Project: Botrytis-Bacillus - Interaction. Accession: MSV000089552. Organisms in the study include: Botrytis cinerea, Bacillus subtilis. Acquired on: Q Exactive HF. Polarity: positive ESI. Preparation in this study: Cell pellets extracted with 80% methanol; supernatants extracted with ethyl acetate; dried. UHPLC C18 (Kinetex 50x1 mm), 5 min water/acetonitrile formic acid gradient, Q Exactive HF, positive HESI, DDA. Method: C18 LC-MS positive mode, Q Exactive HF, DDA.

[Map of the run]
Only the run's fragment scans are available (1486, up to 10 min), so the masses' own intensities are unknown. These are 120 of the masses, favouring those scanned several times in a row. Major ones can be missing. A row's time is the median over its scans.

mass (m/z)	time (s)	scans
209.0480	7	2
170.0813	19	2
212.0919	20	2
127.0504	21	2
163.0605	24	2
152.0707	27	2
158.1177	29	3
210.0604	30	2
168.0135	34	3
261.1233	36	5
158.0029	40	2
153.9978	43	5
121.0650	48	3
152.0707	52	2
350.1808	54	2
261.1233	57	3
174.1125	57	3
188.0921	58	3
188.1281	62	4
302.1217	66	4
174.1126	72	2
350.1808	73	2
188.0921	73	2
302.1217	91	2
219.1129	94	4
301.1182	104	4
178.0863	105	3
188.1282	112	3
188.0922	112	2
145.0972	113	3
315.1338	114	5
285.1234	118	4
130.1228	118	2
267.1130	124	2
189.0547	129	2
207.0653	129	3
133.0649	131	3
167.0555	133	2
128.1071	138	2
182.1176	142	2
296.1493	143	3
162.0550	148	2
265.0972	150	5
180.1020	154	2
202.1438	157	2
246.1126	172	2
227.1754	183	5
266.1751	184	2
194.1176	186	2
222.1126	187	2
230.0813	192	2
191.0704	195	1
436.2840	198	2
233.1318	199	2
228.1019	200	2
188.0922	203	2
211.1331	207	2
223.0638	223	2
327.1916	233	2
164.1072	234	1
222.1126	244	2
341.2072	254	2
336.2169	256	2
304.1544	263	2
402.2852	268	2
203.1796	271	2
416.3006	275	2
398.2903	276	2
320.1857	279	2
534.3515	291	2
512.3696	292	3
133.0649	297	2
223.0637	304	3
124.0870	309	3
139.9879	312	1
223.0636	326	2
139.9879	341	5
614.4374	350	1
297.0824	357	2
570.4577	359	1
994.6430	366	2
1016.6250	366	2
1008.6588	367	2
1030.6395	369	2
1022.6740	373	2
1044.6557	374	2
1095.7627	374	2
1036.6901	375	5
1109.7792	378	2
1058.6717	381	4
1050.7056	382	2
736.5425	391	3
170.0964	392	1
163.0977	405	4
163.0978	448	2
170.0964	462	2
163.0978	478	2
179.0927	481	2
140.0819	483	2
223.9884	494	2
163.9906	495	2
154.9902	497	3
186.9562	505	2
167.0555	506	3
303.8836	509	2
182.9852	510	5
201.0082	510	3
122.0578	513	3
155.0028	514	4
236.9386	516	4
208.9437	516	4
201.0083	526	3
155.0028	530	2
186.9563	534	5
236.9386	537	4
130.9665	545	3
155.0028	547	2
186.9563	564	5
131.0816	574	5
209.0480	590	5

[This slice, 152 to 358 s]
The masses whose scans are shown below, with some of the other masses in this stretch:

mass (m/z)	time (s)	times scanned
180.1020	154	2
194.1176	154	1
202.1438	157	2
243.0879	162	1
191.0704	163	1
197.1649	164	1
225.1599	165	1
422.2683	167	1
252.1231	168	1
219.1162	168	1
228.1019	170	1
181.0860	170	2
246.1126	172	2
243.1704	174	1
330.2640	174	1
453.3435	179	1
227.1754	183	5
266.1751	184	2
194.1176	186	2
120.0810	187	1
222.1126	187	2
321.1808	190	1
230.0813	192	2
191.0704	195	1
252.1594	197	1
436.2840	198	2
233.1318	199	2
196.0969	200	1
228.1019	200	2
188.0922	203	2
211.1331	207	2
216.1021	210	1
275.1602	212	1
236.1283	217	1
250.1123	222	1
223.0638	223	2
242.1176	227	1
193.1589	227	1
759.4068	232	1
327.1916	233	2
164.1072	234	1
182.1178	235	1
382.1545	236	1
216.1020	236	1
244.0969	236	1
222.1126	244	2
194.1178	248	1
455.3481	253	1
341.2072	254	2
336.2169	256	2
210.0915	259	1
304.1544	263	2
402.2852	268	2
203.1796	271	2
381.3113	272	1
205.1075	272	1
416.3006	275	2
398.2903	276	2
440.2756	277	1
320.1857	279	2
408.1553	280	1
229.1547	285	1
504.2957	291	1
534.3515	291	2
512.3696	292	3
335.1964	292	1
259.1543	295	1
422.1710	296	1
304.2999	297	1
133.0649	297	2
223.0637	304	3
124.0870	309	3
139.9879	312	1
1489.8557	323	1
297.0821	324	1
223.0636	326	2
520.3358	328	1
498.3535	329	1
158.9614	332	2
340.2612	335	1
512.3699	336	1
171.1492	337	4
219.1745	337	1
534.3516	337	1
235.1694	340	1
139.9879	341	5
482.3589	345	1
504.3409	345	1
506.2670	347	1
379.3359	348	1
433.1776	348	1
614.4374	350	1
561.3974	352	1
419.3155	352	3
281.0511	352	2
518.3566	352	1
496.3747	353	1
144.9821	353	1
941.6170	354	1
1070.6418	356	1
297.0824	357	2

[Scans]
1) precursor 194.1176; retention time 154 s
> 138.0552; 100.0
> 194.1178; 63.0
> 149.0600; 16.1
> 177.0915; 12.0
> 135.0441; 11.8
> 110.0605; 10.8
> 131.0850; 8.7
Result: C11H16NO2+; most likely C11H15NO2 as [M+H]+. No structure assigned. Estimated probability 0.73.
Peak assignments: 194.1178: C11H16NO2+ (precursor); 177.0915: C11H13O2+ (NH3 lost); 149.0600: C9H9O2+ (C2H7N lost); 138.0552: C7H8NO2+ (C4H8 lost); 135.0441: C8H7O2+ (C3H9N lost); 131.0850: C10H11+ (CH5NO2 lost); 110.0605: C6H8NO+ (C5H8O lost)
Ranked candidates for C11H15NO2 [M+H]+: Butyl 4-aminobenzoate, CCCCOC(=O)c1ccc(N)cc1 0.06; Tert-butyl 3-aminobenzoate, CC(C)(C)OC(=O)c1cccc(N)c1 0.04; something else 0.90

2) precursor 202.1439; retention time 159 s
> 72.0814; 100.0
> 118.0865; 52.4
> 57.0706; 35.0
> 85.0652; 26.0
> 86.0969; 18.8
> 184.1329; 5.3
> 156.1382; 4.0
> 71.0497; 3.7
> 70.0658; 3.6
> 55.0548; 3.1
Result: C10H20NO3+; most likely C10H19NO3 as [M+H]+. No structure assigned. Estimated probability 0.97. Likely class: Carboxylic acids and derivatives.
Peak assignments: 184.1329: C10H18NO2+ (H2O lost); 156.1382: C9H18NO+ (CH2O2 lost); 118.0865: C5H12NO2+ (C5H8O lost); 86.0969: C5H12N+; 85.0652: C5H9O+; 72.0814: C4H10N+; 57.0706: C4H9+
Ranked candidates for C10H19NO3 [M+H]+: 3-methyl-2-(2-methylbutanoylamino)butanoic acid, CCC(C)C(=O)NC(C(=O)O)C(C)C (in silico) 0.07; CC(C)CC(=O)NC(C(=O)O)C(C)C 0.04; something else 0.89

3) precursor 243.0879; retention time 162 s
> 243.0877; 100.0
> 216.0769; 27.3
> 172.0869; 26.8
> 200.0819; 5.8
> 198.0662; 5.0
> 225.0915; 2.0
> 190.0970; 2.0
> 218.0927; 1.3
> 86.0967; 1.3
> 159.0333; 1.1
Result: [M+H]+ of lumichrome (C12H10N4O2); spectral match. Cc1cc2nc3nc(O)nc(O)c3nc2cc1C.
Peak assignments: 243.0877: C12H11N4O2+ (precursor); 216.0769: C11H10N3O2+ (HCN lost); 200.0819: C11H10N3O+ (HNCO lost); 198.0662: C11H8N3O+ (CH3NO lost); 172.0869: C10H10N3+ (C2HNO2 lost)

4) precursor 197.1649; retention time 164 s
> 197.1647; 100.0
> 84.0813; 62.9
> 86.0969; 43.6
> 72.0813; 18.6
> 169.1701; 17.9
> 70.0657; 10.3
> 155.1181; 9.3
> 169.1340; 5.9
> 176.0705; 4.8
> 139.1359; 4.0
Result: Composition C11H21N2O+; not identified further. Estimated probability 1.00.
Peak assignments: 197.1647: C11H21N2O+ (precursor); 169.1701: C10H21N2+ (CO lost); 169.1340: C9H17N2O+ (C2H4 lost); 155.1181: C8H15N2O+ (C3H6 lost); 86.0969: C5H12N+; 84.0813: C5H10N+; 72.0813: C4H10N+; 70.0657: C4H8N+

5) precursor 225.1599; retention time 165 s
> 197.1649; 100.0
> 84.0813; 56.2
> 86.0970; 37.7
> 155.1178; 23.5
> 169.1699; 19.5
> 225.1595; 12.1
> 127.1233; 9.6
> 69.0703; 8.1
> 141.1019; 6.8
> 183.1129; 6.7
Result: Composition C12H21N2O2+; not identified further. Estimated probability 0.99.
Peak assignments: 225.1595: C12H21N2O2+ (precursor); 197.1649: C11H21N2O+ (CO lost); 183.1129: C9H15N2O2+ (C3H6 lost); 169.1699: C10H21N2+ (C2O2 lost); 155.1178: C8H15N2O+ (C4H6O lost); 141.1019: C7H13N2O+ (C5H8O lost); 127.1233: C7H15N2+ (C5H6O2 lost); 86.0970: C5H12N+; 84.0813: C5H10N+; 69.0703: C5H9+

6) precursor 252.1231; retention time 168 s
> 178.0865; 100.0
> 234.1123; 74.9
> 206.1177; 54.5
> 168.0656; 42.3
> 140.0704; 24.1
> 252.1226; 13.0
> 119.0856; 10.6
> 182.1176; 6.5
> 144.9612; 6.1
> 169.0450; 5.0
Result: Composition C13H18NO4+; not identified further. Estimated probability 1.00.
Peak assignments: 252.1226: C13H18NO4+ (precursor); 234.1123: C13H16NO3+ (H2O lost); 206.1177: C12H16NO2+ (CH2O2 lost); 182.1176: C10H16NO2+ (C3H2O2 lost); 178.0865: C10H12NO2+ (C3H6O2 lost); 168.0656: C8H10NO3+ (C5H8O lost); 140.0704: C7H10NO2+; 119.0856: C9H11+

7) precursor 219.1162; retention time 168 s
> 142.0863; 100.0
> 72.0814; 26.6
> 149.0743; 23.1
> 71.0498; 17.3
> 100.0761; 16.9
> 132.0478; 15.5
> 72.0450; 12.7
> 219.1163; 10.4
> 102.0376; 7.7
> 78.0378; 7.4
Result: Composition C9H19N2O2S+; not identified further. Estimated probability 0.98. Likely class: Carboxylic acids and derivatives.
Peak assignments: 219.1163: C9H19N2O2S+ (precursor); 149.0743: C5H13N2OS+ (C4H6O lost); 142.0863: C7H12NO2+ (C2H7NS lost); 132.0478: C5H10NOS+ (C4H9NO lost); 102.0376: C4H8NS+; 100.0761: C5H10NO+; 78.0378: C2H8NS+; 72.0814: C4H10N+; 72.0450: C3H6NO+; 71.0498: C4H7O+

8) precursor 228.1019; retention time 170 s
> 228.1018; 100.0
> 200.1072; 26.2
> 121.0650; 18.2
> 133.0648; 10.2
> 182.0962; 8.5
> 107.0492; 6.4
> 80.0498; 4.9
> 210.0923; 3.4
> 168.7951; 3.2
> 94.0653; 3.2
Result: Composition C14H14NO2+; not identified further. Estimated probability 0.99.
Peak assignments: 228.1018: C14H14NO2+ (precursor); 210.0923: C14H12NO+ (H2O lost); 200.1072: C13H14NO+ (CO lost); 182.0962: C13H12N+ (CH2O2 lost); 133.0648: C9H9O+ (C5H5NO lost); 121.0650: C8H9O+; 107.0492: C7H7O+; 94.0653: C6H8N+; 80.0498: C5H6N+

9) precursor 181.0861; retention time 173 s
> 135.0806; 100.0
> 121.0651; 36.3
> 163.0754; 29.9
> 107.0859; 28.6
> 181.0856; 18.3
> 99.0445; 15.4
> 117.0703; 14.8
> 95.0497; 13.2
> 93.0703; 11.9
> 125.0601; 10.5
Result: Level 3: related to the [M+H]+ ion of Terrein, CCCC1CC(=O)C(=O)C1=O, with +C2H2 (+26.0157 Da). Formula C10H12O3, [M+H]+. The link is tentative.
Peak assignments: 181.0856: C10H13O3+ (precursor); 163.0754: C10H11O2+ (H2O lost); 135.0806: C9H11O+ (CH2O2 lost); 121.0651: C8H9O+ (C2H4O2 lost); 117.0703: C9H9+ (CH2O2 + H2O lost); 107.0859: C8H11+ (C2H2O3 lost); 95.0497: C6H7O+ (C4H6O2 lost); 93.0703: C7H9+ (C3H4O3 lost)

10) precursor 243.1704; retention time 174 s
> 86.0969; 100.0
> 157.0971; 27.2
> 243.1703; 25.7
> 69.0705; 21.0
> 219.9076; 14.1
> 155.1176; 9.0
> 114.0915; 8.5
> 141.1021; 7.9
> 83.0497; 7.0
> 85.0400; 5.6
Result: C12H23N2O3+; most likely C12H22N2O3 as [M+H]+. No structure assigned. Estimated probability 0.91.
Peak assignments: 243.1703: C12H23N2O3+ (precursor); 157.0971: C7H13N2O2+ (C5H10O lost); 155.1176: C8H15N2O+ (C4H8O2 lost); 141.1021: C7H13N2O+; 114.0915: C6H12NO+; 86.0969: C5H12N+; 85.0400: C3H5N2O+; 83.0497: C5H7O+; 69.0705: C5H9+

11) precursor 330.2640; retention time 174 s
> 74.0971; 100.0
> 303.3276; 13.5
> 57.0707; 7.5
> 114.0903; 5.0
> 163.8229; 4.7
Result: Composition C18H36NO4+; not identified further. Estimated probability 0.95.
Peak assignments: 74.0971: C4H12N+; 57.0707: C4H9+

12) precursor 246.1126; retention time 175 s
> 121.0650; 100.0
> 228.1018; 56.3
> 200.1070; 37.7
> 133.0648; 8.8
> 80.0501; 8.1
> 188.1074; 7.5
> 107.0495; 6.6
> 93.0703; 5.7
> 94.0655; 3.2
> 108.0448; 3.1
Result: Composition C14H16NO3+; not identified further. Estimated probability 1.00.
Peak assignments: 228.1018: C14H14NO2+ (H2O lost); 200.1070: C13H14NO+ (CH2O2 lost); 188.1074: C12H14NO+ (C2H2O2 lost); 133.0648: C9H9O+; 121.0650: C8H9O+; 107.0495: C7H7O+; 93.0703: C7H9+; 80.0501: C5H6N+

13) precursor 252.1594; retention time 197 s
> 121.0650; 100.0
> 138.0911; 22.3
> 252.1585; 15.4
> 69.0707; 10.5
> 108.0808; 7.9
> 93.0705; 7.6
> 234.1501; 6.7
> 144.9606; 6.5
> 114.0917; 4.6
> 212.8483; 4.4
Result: Level 3: related to the [M+H]+ ion of 3-hydroxynonanoyl tyramine, CCCCCCC(O)CC(=O)NCCc1ccc(O)cc1, with -C3H6 (-42.0470 Da). That gives C14H21NO3 ([M+H]+). Likely change: C3H6 fewer (shorter chain). Treat the relationship as a lead only.
Peak assignments: 252.1585: C14H22NO3+ (precursor); 234.1501: C14H20NO2+ (H2O lost); 138.0911: C8H12NO+; 121.0650: C8H9O+; 114.0917: C6H12NO+; 93.0705: C7H9+; 69.0707: C5H9+

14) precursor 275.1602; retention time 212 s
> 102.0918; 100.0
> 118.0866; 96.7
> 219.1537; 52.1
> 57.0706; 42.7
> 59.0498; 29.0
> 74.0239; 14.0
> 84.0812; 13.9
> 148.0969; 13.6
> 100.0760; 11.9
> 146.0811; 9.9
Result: Composition C12H23N2O5+; not identified further. Estimated probability 1.00. Likely class: Carboxylic acids and derivatives.
Peak assignments: 148.0969: C6H14NO3+; 146.0811: C6H12NO3+; 118.0866: C5H12NO2+; 102.0918: C5H12NO+; 100.0760: C5H10NO+; 84.0812: C5H10N+; 74.0239: C2H4NO2+; 59.0498: C3H7O+; 57.0706: C4H9+

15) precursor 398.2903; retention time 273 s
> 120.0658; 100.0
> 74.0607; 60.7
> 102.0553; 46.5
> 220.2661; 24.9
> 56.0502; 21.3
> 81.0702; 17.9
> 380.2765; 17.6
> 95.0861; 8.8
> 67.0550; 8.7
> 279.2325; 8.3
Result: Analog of FA 15:1 amide of threonine; mass difference +56.0262, +C3H4O. Likely C22H39NO5, observed as [M+H]+. The formula is firmer than the structure.
Peak assignments: 120.0658: C4H10NO3+; 102.0553: C4H8NO2+; 95.0861: C7H11+; 81.0702: C6H9+; 74.0607: C3H8NO+; 67.0550: C5H7+; 56.0502: C3H6N+

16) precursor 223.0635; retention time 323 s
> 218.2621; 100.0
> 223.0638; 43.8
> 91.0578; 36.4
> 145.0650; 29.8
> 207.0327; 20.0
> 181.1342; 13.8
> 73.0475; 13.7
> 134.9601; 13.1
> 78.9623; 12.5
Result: Likely metal adduct ion. This scan alone may not settle the call. Estimated probability 0.82.

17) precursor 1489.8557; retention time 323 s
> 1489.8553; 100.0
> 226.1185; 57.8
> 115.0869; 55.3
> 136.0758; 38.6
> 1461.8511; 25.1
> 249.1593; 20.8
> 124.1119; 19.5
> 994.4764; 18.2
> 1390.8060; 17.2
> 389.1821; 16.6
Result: [M+H]+ of C75H116N12O19; a weak lead is SNA-60-367-23, CCC(C)C1NC(=O)C(Cc2ccc(O)cc2)NC(=O)C(CCC(N)=O)NC(=O)C2CCCN2C(=O)C(C(C)C)NC(=O)C(CCC(=O)O)NC(=O)C(C(C)O)NC(=O)C(NC(=O)C(CCCN)NC(=O)C(CCC(=O)O)NC(=O)CCCCCCCCCCCCCC(C)C)Cc2ccc(cc2)OC1=O or something close to it. Estimated probability 0.52. Likely class: Peptidomimetics.
Peak assignments: 1489.8553: C75H117N12O19+ (precursor); 249.1593: C14H21N2O2+; 226.1185: C10H16N3O3+; 136.0758: C8H10NO+; 124.1119: C8H14N+; 115.0869: C5H11N2O+
Ranked candidates for C75H116N12O19 [M+H]+: SNA-60-367-23, CCC(C)C1NC(=O)C(Cc2ccc(O)cc2)NC(=O)C(CCC(N)=O)NC(=O)C2CCCN2C(=O)C(C(C)C)NC(=O)C(CCC(=O)O)NC(=O)C(C(C)O)NC(=O)C(NC(=O)C(CCCN)NC(=O)C(CCC(=O)O)NC(=O)CCCCCCCCCCCCCC(C)C)Cc2ccc(cc2)OC1=O 0.23; SNA-60-367-21, CCC(C)CCCCCCCCCCCCC(=O)NC(CCC(=O)O)C(=O)NC(CCCN)C(=O)NC1Cc2ccc(cc2)OC(=O)C(C(C)CC)NC(=O)C(Cc2ccc(O)cc2)NC(=O)C(CCC(N)=O)NC(=O)C2CCCN2C(=O)C(C(C)C)NC(=O)C(CCC(=O)O)NC(=O)C(C(C)O)NC1=O 0.15; something else 0.62

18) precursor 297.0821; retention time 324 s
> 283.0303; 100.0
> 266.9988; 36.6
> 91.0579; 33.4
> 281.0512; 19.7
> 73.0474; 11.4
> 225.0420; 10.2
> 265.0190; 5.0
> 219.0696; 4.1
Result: Reads as iron adduct ion (FeC10H25O4S+). Estimated probability 0.68.

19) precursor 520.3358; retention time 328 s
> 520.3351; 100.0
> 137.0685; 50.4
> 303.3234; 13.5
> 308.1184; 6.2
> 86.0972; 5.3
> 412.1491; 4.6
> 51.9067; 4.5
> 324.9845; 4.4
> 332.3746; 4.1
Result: C26H47N3NaO6+; most likely C26H47N3O6 as [M+Na]+. No structure assigned. This scan alone may not settle the call. Estimated probability 0.70.
Peak assignments: 520.3351: C26H47N3NaO6+ (precursor); 137.0685: C5H10N2NaO+; 86.0972: C5H12N+

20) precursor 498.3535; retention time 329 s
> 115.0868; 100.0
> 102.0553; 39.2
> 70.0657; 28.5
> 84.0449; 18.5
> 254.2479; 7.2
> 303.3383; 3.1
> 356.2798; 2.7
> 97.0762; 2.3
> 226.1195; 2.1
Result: Appears at about the same time as scan 19, and the two masses fit one molecule, C26H47N3O6, as [M+Na]+ there and [M+H]+ here. That would make the ion C26H48N3O6+.
Peak assignments: 254.2479: C16H32NO+; 115.0868: C5H11N2O+; 102.0553: C4H8NO2+; 84.0449: C4H6NO+; 70.0657: C4H8N+

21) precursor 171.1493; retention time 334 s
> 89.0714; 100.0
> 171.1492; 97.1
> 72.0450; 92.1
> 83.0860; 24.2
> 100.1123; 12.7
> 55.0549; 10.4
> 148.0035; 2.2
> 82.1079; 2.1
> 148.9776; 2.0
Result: C9H19N2O+; most likely C9H18N2O as [M+H]+. No structure assigned. Estimated probability 0.90.
Peak assignments: 171.1492: C9H19N2O+ (precursor); 100.1123: C6H14N+ (C3H5NO lost); 89.0714: C3H9N2O+ (C6H10 lost); 83.0860: C6H11+ (C3H8N2O lost); 72.0450: C3H6NO+ (C6H13N lost); 55.0549: C4H7+
Ranked candidates for C9H18N2O [M+H]+: 3-Cyclohexyl-1,1-dimethylurea, CN(C)C(=O)NC1CCCCC1 0.28; something else 0.72

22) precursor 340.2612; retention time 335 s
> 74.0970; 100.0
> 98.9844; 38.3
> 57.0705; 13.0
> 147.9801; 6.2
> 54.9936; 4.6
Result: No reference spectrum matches. No formula scored well. By mass alone: 74.0970 C4H12N+, 57.0705 C4H9+.

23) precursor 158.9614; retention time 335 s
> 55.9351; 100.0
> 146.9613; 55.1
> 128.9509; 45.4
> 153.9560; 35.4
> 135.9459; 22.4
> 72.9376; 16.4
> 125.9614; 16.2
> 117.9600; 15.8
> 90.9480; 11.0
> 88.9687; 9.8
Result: Likely salt cluster ion. Estimated probability 0.80.

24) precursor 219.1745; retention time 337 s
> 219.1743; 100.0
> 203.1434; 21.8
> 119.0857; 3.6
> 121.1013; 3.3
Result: C15H23O+; most likely C15H22O as [M+H]+. No structure assigned. Estimated probability 0.70.
Peak assignments: 219.1743: C15H23O+ (precursor); 203.1434: C14H19O+ (CH4 lost); 121.1013: C9H13+ (C6H10O lost); 119.0857: C9H11+
Ranked candidates: 2-[1-methyl-2,4-bis(prop-1-en-2-yl)cyclohexyl]ethenone, C=C(C)C1CCC(C)(C=C=O)C(C(=C)C)C1 as [M+H]+ 0.25; Turmerone, CC(C)=CC(=O)CC(C)C1=CCC(C)=CC1 as [M+H]+ 0.12; 3,5-Di-tert-butyl-4-hydroxybenzyl alcohol, CC(C)(C)c1cc(CO)cc(C(C)(C)C)c1O as [M+H-H2O]+ 0.04; something else 0.59

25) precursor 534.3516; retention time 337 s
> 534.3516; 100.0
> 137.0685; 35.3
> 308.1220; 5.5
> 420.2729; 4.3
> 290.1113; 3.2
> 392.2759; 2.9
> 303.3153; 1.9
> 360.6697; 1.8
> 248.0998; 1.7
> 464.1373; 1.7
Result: C27H49N3NaO6+; most likely C27H49N3O6 as [M+Na]+. No structure assigned. Estimated probability 0.86. Likely class: Carboxylic acids and derivatives. Another ion of the same compound would help confirm this.
Peak assignments: 534.3516: C27H49N3NaO6+ (precursor); 420.2729: C22H39NNaO5+; 392.2759: C18H38N3O6+; 308.1220: C12H19N3NaO5+; 290.1113: C12H17N3NaO4+; 137.0685: C5H10N2NaO+

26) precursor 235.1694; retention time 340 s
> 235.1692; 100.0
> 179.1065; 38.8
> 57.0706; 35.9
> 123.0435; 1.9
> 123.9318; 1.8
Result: Likely 3,5-Ditert-butyl-4-hydroxybenzaldehyde, CC(C)(C)c1cc(C=O)cc(C(C)(C)C)c1O (C15H22O2, [M+H]+). Estimated probability 0.88.
Peak assignments: 235.1692: C15H23O2+ (precursor); 179.1065: C11H15O2+ (piece *c1cc(C=O)cc(C(C)(C)C)c1O); 123.0435: C7H7O2+; 57.0706: C4H9+ (piece *C(C)(C)C)
Ranked candidates for C15H22O2 [M+H]+: 3,5-Ditert-butyl-4-hydroxybenzaldehyde, CC(C)(C)c1cc(C=O)cc(C(C)(C)C)c1O 0.88; 3,5-Di-tert-butylsalicylaldehyde, CC(C)(C)c1cc(C=O)c(O)c(C(C)(C)C)c1 0.06; something else 0.06

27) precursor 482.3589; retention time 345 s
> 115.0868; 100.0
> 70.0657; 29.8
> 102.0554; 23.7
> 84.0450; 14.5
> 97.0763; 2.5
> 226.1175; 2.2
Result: Tentative composition C26H48N3O5+. Estimated probability 0.81. Likely class: Carboxylic acids and derivatives.
Peak assignments: 115.0868: C5H11N2O+; 102.0554: C4H8NO2+; 84.0450: C4H6NO+; 70.0657: C4H8N+

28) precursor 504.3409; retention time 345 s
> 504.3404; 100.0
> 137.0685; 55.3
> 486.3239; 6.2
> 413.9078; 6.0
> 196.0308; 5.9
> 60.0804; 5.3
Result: C26H47N3NaO5+; most likely C26H47N3O5 as [M+Na]+. No structure assigned. Another ion of the same compound would help confirm this. Estimated probability 0.76.
Peak assignments: 504.3404: C26H47N3NaO5+ (precursor); 137.0685: C5H10N2NaO+; 60.0804: C3H10N+

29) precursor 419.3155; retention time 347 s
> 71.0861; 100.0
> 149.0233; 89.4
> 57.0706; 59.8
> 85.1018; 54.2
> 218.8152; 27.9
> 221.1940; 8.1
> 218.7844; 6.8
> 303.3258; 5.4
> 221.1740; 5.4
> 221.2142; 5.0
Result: C26H43O4+; most likely C26H42O4 as [M+H]+. No structure assigned. Estimated probability 0.95. Likely class: Benzene and substituted derivatives.
Peak assignments: 149.0233: C8H5O3+; 85.1018: C6H13+; 71.0861: C5H11+; 57.0706: C4H9+

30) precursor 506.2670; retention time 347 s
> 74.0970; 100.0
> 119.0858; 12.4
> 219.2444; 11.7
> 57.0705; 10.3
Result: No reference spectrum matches. Formula candidates: C27H41NO6P+, score 0.45. By mass alone: 119.0858 C9H11+, 74.0970 C4H12N+, 57.0705 C4H9+.

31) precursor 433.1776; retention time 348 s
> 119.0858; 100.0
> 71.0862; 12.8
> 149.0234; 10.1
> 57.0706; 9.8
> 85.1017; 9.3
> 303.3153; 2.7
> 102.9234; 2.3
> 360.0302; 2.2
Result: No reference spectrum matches. Formula candidates: C23H30O6P+, score 0.38. By mass alone: 119.0858 C9H11+, 85.1017 C6H13+, 71.0862 C5H11+.

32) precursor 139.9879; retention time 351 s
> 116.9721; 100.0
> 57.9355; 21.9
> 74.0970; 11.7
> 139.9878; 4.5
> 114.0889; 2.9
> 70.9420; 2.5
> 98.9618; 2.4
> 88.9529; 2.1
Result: Likely inorganic or metal-containing ion. This scan alone may not settle the call. Estimated probability 0.78.

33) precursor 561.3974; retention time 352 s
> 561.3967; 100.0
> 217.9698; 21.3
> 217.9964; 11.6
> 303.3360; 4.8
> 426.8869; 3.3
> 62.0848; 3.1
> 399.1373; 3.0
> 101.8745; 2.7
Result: Composition C28H58NaO9+; not identified further. Another ion of the same compound would help confirm this.

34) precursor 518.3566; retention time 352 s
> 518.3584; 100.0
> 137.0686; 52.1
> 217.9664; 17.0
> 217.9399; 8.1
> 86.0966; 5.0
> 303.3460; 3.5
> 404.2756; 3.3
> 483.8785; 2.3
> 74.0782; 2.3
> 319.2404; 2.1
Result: C27H49N3NaO5+; most likely C27H49N3O5 as [M+Na]+. No structure assigned. This scan alone may not settle the call. Estimated probability 0.89.
Peak assignments: 518.3584: C27H49N3NaO5+ (precursor); 137.0686: C5H10N2NaO+; 86.0966: C5H12N+

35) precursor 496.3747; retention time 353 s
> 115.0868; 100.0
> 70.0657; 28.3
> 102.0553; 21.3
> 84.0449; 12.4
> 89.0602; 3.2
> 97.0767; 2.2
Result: Comes out with scan 34, and together they fit one molecule, C27H49N3O5, as [M+Na]+ there and [M+H]+ here. The ion is then C27H50N3O5+.
Peak assignments: 115.0868: C5H11N2O+; 102.0553: C4H8NO2+; 84.0449: C4H6NO+; 70.0657: C4H8N+

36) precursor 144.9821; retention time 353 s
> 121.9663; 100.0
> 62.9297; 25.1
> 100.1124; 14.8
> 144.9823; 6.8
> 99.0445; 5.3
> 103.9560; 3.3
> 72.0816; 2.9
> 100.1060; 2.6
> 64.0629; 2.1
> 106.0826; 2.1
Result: Likely inorganic or metal-containing ion. Estimated probability 0.80.

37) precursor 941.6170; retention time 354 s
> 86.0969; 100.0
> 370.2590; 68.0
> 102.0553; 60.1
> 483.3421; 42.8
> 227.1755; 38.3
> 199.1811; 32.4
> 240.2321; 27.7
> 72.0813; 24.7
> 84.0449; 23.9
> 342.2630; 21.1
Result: C47H85N6O13+; most likely C47H84N6O13 as [M+H]+. No structure assigned. Estimated probability 0.92.
Peak assignments: 370.2590: C20H36NO5+; 240.2321: C15H30NO+; 227.1755: C12H23N2O2+; 199.1811: C11H23N2O+; 102.0553: C4H8NO2+; 86.0969: C5H12N+; 84.0449: C4H6NO+; 72.0813: C4H10N+

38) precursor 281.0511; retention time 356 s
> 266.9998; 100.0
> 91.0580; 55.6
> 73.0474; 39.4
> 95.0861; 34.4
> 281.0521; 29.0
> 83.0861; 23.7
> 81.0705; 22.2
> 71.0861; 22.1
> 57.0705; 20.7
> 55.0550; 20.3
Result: Likely siloxane background ion. Estimated probability 0.95.

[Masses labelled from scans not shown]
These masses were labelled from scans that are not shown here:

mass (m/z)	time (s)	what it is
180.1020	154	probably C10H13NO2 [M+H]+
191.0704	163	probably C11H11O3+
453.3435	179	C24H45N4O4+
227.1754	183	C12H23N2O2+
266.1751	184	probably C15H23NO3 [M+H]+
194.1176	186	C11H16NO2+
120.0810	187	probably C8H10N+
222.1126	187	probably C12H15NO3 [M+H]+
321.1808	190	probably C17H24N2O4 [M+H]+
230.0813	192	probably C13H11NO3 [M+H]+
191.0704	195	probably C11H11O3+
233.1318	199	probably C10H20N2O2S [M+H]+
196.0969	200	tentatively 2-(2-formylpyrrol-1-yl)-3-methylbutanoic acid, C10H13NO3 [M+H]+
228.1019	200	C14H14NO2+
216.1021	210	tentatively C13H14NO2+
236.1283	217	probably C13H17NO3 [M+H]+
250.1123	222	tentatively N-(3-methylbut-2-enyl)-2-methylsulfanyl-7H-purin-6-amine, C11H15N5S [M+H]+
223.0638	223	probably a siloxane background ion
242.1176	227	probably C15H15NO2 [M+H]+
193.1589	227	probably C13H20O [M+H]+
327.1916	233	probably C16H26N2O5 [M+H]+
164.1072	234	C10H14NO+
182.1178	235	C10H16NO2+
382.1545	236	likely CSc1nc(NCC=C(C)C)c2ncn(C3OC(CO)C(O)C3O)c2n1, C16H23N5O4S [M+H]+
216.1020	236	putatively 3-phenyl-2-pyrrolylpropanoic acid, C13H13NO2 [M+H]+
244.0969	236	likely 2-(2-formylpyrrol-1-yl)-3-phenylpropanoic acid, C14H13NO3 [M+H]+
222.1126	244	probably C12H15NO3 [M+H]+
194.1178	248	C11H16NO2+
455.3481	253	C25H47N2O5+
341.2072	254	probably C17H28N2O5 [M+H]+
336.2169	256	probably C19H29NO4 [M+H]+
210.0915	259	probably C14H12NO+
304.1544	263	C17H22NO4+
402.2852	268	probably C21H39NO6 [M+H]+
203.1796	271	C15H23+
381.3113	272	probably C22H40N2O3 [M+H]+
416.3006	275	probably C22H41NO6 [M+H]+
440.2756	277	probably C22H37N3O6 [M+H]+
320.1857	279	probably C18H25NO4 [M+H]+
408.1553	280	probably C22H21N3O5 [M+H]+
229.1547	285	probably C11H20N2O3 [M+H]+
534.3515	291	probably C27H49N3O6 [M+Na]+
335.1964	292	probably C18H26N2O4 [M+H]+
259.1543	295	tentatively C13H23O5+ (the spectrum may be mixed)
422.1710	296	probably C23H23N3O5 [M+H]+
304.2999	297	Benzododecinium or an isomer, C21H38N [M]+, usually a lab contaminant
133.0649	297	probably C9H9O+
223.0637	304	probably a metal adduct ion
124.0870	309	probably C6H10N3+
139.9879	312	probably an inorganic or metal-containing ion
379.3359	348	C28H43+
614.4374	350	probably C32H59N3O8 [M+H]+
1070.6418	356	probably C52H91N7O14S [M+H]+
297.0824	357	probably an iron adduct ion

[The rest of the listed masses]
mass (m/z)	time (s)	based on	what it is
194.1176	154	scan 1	probably C11H15NO2 [M+H]+
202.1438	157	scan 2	probably C10H19NO3 [M+H]+
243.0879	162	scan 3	putatively lumichrome, C12H10N4O2 [M+H]+
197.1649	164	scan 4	C11H21N2O+
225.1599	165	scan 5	C12H21N2O2+
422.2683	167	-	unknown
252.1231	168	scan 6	C13H18NO4+
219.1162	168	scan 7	C9H19N2O2S+
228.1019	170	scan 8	C14H14NO2+
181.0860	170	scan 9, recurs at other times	probably C10H12O3 [M+H]+ (perhaps background, or a peak's tail)
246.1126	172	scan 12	C14H16NO3+
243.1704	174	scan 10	probably C12H22N2O3 [M+H]+
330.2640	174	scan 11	C18H36NO4+
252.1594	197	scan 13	probably C14H21NO3 [M+H]+
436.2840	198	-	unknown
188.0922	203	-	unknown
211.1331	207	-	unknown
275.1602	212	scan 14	C12H23N2O5+
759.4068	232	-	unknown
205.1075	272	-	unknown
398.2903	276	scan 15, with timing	probably [M+H-H2O]+ of the molecule that gives 416.3006 (C22H41NO6)
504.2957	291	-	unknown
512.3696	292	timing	probably [M+H]+ of the molecule that gives 534.3515 (C27H49N3O6)
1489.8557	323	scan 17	tentatively SNA-60-367-23 or an isomer, C75H116N12O19 [M+H]+
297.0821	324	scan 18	probably an iron adduct ion
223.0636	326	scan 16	probably a metal adduct ion
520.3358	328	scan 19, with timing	probably [M+Na]+ of the molecule that gives 498.3535 (C26H47N3O6)
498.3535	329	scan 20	probably C26H47N3O6 [M+H]+
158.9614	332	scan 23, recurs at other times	probably a salt cluster ion (perhaps background, or a peak's tail)
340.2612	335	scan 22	unknown
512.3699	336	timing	probably [M+H]+ of the molecule that gives 534.3516 (C27H49N3O6)
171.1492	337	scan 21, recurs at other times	probably C9H18N2O [M+H]+ (perhaps background, or a peak's tail)
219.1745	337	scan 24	probably C15H22O [M+H]+
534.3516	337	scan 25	probably C27H49N3O6 [M+Na]+
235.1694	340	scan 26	likely 3,5-Ditert-butyl-4-hydroxybenzaldehyde, C15H22O2 [M+H]+, usually a lab contaminant
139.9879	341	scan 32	probably an inorganic or metal-containing ion
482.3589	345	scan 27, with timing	probably [M+H]+ of the molecule that gives 504.3409 (C26H47N3O5)
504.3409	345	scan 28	probably C26H47N3O5 [M+Na]+
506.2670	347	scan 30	unknown
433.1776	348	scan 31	unknown
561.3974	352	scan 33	probably C28H58NaO9+
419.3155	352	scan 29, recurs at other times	probably C26H42O4 [M+H]+ (perhaps background, or a peak's tail)
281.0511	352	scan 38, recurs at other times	probably a siloxane background ion (perhaps background, or a peak's tail)
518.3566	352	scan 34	probably C27H49N3O5 [M+Na]+
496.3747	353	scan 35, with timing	probably [M+H]+ of the molecule that gives 518.3566 (C27H49N3O5)
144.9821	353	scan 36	probably an inorganic or metal-containing ion
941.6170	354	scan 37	probably C47H84N6O13 [M+H]+

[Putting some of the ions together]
- At 275 s, 2 masses probably come from one molecule, C22H41NO6: 416.3006 [M+H]+ and 398.2903 [M+H-H2O]+.
- At 291 s, 2 masses probably come from one molecule, C27H49N3O6: 534.3515 [M+Na]+ and 512.3696 [M+H]+.
- At 329 s, 2 masses probably come from one molecule, C26H47N3O6: 498.3535 [M+H]+ and 520.3358 [M+Na]+.
- At 337 s, 2 masses probably come from one molecule, C27H49N3O6: 534.3516 [M+Na]+ and 512.3699 [M+H]+.
- At 345 s, 2 masses probably come from one molecule, C26H47N3O5: 504.3409 [M+Na]+ and 482.3589 [M+H]+.
- At 352 s, 2 masses probably come from one molecule, C27H49N3O5: 518.3566 [M+Na]+ and 496.3747 [M+H]+.